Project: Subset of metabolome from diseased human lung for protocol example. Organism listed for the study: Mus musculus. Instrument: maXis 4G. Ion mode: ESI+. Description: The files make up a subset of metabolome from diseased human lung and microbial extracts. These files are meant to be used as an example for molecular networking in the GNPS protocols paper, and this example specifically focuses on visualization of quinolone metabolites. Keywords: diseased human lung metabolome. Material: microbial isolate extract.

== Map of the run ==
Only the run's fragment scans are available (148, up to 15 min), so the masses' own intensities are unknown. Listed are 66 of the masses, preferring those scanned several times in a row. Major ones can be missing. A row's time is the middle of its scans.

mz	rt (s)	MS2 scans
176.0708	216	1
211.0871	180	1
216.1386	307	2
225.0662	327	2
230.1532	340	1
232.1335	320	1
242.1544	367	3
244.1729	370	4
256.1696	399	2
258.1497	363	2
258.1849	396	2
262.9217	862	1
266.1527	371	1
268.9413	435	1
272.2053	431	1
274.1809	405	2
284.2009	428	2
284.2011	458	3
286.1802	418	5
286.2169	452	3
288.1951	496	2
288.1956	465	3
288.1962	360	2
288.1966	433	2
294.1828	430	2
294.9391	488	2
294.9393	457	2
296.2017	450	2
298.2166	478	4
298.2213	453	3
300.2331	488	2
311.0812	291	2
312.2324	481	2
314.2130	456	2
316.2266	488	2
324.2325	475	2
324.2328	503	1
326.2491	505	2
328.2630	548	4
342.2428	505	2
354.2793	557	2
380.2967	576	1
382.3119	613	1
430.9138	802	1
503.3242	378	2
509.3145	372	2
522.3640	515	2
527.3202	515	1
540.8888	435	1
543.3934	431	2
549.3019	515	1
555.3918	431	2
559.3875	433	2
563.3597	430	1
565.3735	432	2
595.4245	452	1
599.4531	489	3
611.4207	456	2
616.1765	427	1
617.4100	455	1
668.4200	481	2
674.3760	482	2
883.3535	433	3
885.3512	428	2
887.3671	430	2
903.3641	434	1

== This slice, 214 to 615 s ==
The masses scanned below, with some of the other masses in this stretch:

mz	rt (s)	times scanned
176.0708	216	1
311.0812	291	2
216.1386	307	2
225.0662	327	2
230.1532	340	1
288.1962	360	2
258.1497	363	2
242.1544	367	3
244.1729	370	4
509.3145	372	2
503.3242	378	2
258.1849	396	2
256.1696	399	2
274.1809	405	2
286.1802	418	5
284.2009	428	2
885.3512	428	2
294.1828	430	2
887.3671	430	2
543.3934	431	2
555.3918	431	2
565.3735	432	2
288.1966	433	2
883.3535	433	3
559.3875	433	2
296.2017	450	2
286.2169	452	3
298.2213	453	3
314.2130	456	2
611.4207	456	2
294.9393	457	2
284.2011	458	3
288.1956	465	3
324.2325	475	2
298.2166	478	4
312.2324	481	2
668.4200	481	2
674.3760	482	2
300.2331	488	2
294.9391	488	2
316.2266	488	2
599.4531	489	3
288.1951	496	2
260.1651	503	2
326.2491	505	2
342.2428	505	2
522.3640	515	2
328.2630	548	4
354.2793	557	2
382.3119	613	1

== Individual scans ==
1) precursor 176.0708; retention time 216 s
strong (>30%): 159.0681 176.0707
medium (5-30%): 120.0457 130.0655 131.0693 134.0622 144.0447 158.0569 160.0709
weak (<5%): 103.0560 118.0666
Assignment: Likely formula C10H9NO2 ([M+H]+, ion C10H10NO2+). Confidence 0.98. Likely class: Quinolines and derivatives.
Chance of each structure for C10H9NO2 [M+H]+:
  0.46 1-hydroxy-2-methylquinolin-4-one, Cc1cc(=O)c2ccccc2n1O
  0.54 none of these

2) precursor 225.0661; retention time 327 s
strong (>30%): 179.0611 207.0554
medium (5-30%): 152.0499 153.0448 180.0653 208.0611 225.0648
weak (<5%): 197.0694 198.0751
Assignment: Assigned ions: 207.0554 C13H7N2O+, 197.0694 C12H9N2O+, 179.0611 C12H7N2+, 152.0499 C11H6N+. [M+H]+, C13H8N2O2, O=C(O)c1cccc2nc3ccccc3nc12, phenazine-1-carboxylic acid [level 2]

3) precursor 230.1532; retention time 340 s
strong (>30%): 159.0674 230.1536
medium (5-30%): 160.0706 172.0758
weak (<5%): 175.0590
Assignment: Likely formula C15H19NO ([M+H]+, ion C15H20NO+). Confidence 0.99. Likely class: Quinolines and derivatives.
Chance of each structure for C15H19NO [M+H]+:
  0.19 2-hexyl-1H-quinolin-4-one, CCCCCCc1cc(=O)c2ccccc2[nH]1 (in silico)
  0.07 2-(2,3-dimethylbutyl)quinoline-4-one, CC(C)C(C)Cc1cc(=O)c2ccccc2[nH]1
  0.74 none of these

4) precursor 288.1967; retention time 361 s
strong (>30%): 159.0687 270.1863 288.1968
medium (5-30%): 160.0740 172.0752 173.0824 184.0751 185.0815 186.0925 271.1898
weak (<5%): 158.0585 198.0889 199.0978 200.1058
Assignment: The ion is C18H26NO2+. Confidence 1.00. Likely class: Quinolines and derivatives.

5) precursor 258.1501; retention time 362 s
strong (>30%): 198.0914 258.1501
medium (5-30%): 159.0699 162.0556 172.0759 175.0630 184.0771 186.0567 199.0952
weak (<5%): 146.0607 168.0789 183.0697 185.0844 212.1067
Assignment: Assigned product ions: 198.0914 C13H12NO+, 186.0567 C11H8NO2+, 184.0771 C12H10NO+. Ion C16H20NO2+; neutral C16H19NO2, RDBE 8; structure open.

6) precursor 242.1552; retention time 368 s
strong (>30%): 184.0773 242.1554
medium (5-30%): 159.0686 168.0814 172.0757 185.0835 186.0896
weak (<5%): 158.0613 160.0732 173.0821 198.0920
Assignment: Fragment formulas: 198.0920 C13H12NO+, 184.0773 C12H10NO+. [M+H]+ of C16H19NO. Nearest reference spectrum 2-(hept-2-en-1-yl)quinolin-4(1H)-one, CCCCC=CCc1cc(=O)c2ccccc2[nH]1; the fit is partial, so an isomer is as likely.

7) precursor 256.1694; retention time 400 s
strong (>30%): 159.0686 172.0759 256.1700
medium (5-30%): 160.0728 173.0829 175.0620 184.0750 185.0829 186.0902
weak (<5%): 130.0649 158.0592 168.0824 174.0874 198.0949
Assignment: Assigned product ions: 184.0750 C12H10NO+, 158.0592 C10H8NO+. The ion is C17H22NO+. Confidence 1.00. Likely class: Quinolines and derivatives.

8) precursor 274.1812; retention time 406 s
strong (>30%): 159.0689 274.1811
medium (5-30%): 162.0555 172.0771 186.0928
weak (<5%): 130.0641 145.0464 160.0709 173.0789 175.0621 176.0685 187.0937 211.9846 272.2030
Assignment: Likely formula C17H23NO2 ([M+H]+, ion C17H24NO2+). Confidence 0.98. Likely class: Quinolines and derivatives.
Chance of each structure for C17H23NO2 [M+H]+:
  0.48 2-n-octyl-4-hydroxyquinoline N-oxide, CCCCCCCCc1cc(O)c2ccccc2[n+]1[O-]
  0.05 2-heptyl-1-methoxy-4(1H)-quinolinone, CCCCCCCc1cc(=O)c2ccccc2n1OC
  0.47 none of these

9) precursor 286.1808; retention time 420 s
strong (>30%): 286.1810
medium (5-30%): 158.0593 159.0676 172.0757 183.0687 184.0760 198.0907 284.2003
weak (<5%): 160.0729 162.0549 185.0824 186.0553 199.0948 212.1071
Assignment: Level 2: C18H23NO2 | [M+H]+ | CCCCCC=CCc1c(C)c(O)c2ccccc2[n+]1[O-] Stereochemistry is not determined.

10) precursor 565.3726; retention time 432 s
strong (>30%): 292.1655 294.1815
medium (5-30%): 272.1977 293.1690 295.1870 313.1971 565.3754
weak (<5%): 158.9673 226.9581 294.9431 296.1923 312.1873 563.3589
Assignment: Fragments: 294.1815 C18H25NNaO+, 292.1655 C18H23NNaO+. The ion is C36H50N2NaO2+. Confidence 0.98.

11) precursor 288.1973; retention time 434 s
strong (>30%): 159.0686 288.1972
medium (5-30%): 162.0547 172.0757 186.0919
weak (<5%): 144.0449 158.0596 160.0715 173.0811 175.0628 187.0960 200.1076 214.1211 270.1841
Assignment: The ion is C18H26NO2+. Confidence 1.00.

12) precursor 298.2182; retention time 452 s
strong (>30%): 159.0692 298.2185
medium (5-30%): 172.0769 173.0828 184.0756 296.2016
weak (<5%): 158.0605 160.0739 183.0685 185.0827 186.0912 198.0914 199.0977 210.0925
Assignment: Level 3: C20H27NO | [M+H]+ | CCCCCCCCC=CCc1cc(=O)c2ccccc2[nH]1 or isomer Chain, branch and double-bond positions are not determined.

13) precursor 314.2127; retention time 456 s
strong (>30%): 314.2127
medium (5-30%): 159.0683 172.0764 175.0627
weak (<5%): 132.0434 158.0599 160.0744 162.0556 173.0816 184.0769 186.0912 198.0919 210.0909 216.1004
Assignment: Level 3: related to the [M+H]+ ion of a known compound, CCCCCC=CCc1c(C)c(O)c2ccccc2[n+]1[O-], with +C2H4 (+28.0313 Da). That gives C20H27NO2 ([M+H]+). The link is tentative.

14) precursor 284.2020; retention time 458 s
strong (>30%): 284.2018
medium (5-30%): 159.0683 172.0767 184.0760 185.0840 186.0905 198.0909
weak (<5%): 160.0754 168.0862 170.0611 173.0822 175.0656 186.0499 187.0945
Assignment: Formula only (level 4): C19H25NO, [M+H]+.

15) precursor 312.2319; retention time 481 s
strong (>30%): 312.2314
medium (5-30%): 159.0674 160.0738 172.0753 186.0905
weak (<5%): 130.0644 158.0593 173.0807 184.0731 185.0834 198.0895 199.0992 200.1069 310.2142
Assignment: Fragments: 200.1069 C13H14NO+, 198.0895 C13H12NO+, 130.0644 C9H8N+. Likely formula C21H29NO ([M+H]+, ion C21H30NO+). Confidence 0.96. Likely class: Quinolines and derivatives.
Chance of each structure for C21H29NO [M+H]+:
  0.08 2-(3'-(2'-hexylcyclopropyl)propyl)-4-hydroxyquinoline, CCCCCCC1CC1CCCc1cc(=O)c2ccccc2[nH]1
  0.07 CCCCCCCCCC=CCc1cc(=O)c2ccccc2[nH]1 (in silico)
  0.85 none of these

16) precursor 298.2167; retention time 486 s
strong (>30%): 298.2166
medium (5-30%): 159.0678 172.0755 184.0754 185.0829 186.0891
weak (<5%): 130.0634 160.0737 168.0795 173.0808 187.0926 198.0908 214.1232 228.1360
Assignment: Fragment formulas: 184.0754 C12H10NO+, 168.0795 C12H10N+. Precursor ion composition C20H28NO+; no structure assigned.

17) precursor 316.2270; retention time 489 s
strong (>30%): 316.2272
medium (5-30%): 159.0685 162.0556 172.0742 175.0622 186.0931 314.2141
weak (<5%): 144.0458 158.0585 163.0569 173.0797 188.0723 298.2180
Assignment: Likely formula C20H29NO2 ([M+H]+, ion C20H30NO2+). Confidence 0.98. Likely class: Quinolines and derivatives.
Chance of each structure for C20H29NO2 [M+H]+:
  0.13 CCCCCCCCCCCc1cc(O)c2ccccc2[n+]1[O-] (in silico)
  0.87 none of these

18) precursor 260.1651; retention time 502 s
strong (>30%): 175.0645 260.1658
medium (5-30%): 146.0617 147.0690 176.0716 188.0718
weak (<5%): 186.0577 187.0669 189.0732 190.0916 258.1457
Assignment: Fragment formulas: 188.0718 C11H10NO2+, 176.0716 C10H10NO2+, 146.0617 C9H8NO+. Likely formula C16H21NO2 ([M+H]+, ion C16H22NO2+). Confidence 0.79.
Chance of each structure for C16H21NO2 [M+H]+:
  0.39 2-heptyl-3-hydroxy-4(1H)-Quinolone, CCCCCCCc1nc2ccccc2c(O)c1O
  0.61 none of these

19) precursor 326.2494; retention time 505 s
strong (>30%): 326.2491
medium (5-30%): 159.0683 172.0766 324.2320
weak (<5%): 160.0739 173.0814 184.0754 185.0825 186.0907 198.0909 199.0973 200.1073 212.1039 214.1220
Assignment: Likely formula C22H31NO ([M+H]+, ion C22H32NO+). Confidence 0.97.

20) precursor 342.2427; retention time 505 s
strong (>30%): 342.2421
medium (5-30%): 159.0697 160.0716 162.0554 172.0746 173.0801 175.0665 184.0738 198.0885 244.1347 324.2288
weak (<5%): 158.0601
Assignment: Assigned ions: 244.1347 C15H18NO2+, 162.0554 C9H8NO2+, 158.0601 C10H8NO+. Likely formula C22H31NO2 ([M+H]+, ion C22H32NO2+). Confidence 0.94. Likely class: Quinolines and derivatives.
Chance of each structure for C22H31NO2 [M+H]+:
  0.14 CCCCC=CCCCCCCCc1cc(O)c2ccccc2[n+]1[O-] (in silico)
  0.86 none of these

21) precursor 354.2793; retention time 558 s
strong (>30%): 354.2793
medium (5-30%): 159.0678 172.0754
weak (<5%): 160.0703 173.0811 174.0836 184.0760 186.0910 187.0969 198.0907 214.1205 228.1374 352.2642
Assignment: Assigned ions: 228.1374 C15H18NO+, 198.0907 C13H12NO+, 184.0760 C12H10NO+. Likely formula C24H35NO ([M+H]+, ion C24H36NO+). Confidence 0.98. Likely class: Quinolines and derivatives.
Chance of each structure for C24H35NO [M+H]+:
  0.12 CCCCCCCCC=CCCCCCc1cc(=O)c2ccccc2[nH]1 (in silico)
  0.88 none of these

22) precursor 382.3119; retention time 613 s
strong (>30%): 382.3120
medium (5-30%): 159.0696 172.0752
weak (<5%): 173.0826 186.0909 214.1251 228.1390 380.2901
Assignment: Likely formula C26H39NO ([M+H]+, ion C26H40NO+). Confidence 0.98. Likely class: Quinolines and derivatives.
Chance of each structure for C26H39NO [M+H]+:
  0.13 CCCCCCC=CCCCCCCCCCc1cc(=O)c2ccccc2[nH]1 (in silico)
  0.87 none of these

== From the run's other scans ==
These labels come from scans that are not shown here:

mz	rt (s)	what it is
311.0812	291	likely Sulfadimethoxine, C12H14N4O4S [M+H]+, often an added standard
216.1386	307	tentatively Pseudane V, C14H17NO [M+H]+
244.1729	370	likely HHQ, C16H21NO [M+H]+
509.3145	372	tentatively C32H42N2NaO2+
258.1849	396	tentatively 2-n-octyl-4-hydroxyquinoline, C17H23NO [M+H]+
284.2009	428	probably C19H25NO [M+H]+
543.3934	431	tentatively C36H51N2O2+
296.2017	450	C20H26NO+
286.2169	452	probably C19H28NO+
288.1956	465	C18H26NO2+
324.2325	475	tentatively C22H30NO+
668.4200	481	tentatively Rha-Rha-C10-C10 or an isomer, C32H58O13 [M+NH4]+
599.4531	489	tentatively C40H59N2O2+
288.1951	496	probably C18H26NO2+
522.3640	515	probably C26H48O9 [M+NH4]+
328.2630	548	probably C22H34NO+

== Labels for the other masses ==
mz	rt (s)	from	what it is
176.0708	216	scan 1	probably C10H9NO2 [M+H]+
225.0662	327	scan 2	putatively phenazine-1-carboxylic acid, C13H8N2O2 [M+H]+
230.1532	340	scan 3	probably C15H19NO [M+H]+
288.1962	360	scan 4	C18H26NO2+
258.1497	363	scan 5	C16H20NO2+
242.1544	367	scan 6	tentatively 2-(hept-2-en-1-yl)quinolin-4(1H)-one or an isomer, C16H19NO [M+H]+
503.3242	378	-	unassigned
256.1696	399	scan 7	C17H22NO+
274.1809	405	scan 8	probably C17H23NO2 [M+H]+
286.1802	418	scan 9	putatively CCCCCC=CCc1c(C)c(O)c2ccccc2[n+]1[O-], C18H23NO2 [M+H]+
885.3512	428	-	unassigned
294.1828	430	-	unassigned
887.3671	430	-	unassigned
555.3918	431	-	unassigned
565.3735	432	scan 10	C36H50N2NaO2+
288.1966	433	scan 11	C18H26NO2+
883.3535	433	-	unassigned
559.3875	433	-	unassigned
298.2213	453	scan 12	tentatively CCCCCCCCC=CCc1cc(=O)c2ccccc2[nH]1 or an isomer, C20H27NO [M+H]+
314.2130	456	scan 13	probably C20H27NO2 [M+H]+
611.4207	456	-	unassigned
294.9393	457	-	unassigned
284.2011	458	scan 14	probably C19H25NO [M+H]+
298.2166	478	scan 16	C20H28NO+
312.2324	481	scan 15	probably C21H29NO [M+H]+
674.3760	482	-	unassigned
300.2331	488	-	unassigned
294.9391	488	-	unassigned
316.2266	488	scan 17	probably C20H29NO2 [M+H]+
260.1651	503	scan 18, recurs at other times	probably C16H21NO2 [M+H]+ (perhaps background, or a peak's tail)
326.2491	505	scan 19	probably C22H31NO [M+H]+
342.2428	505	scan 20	probably C22H31NO2 [M+H]+
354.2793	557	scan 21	probably C24H35NO [M+H]+
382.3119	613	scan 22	probably C26H39NO [M+H]+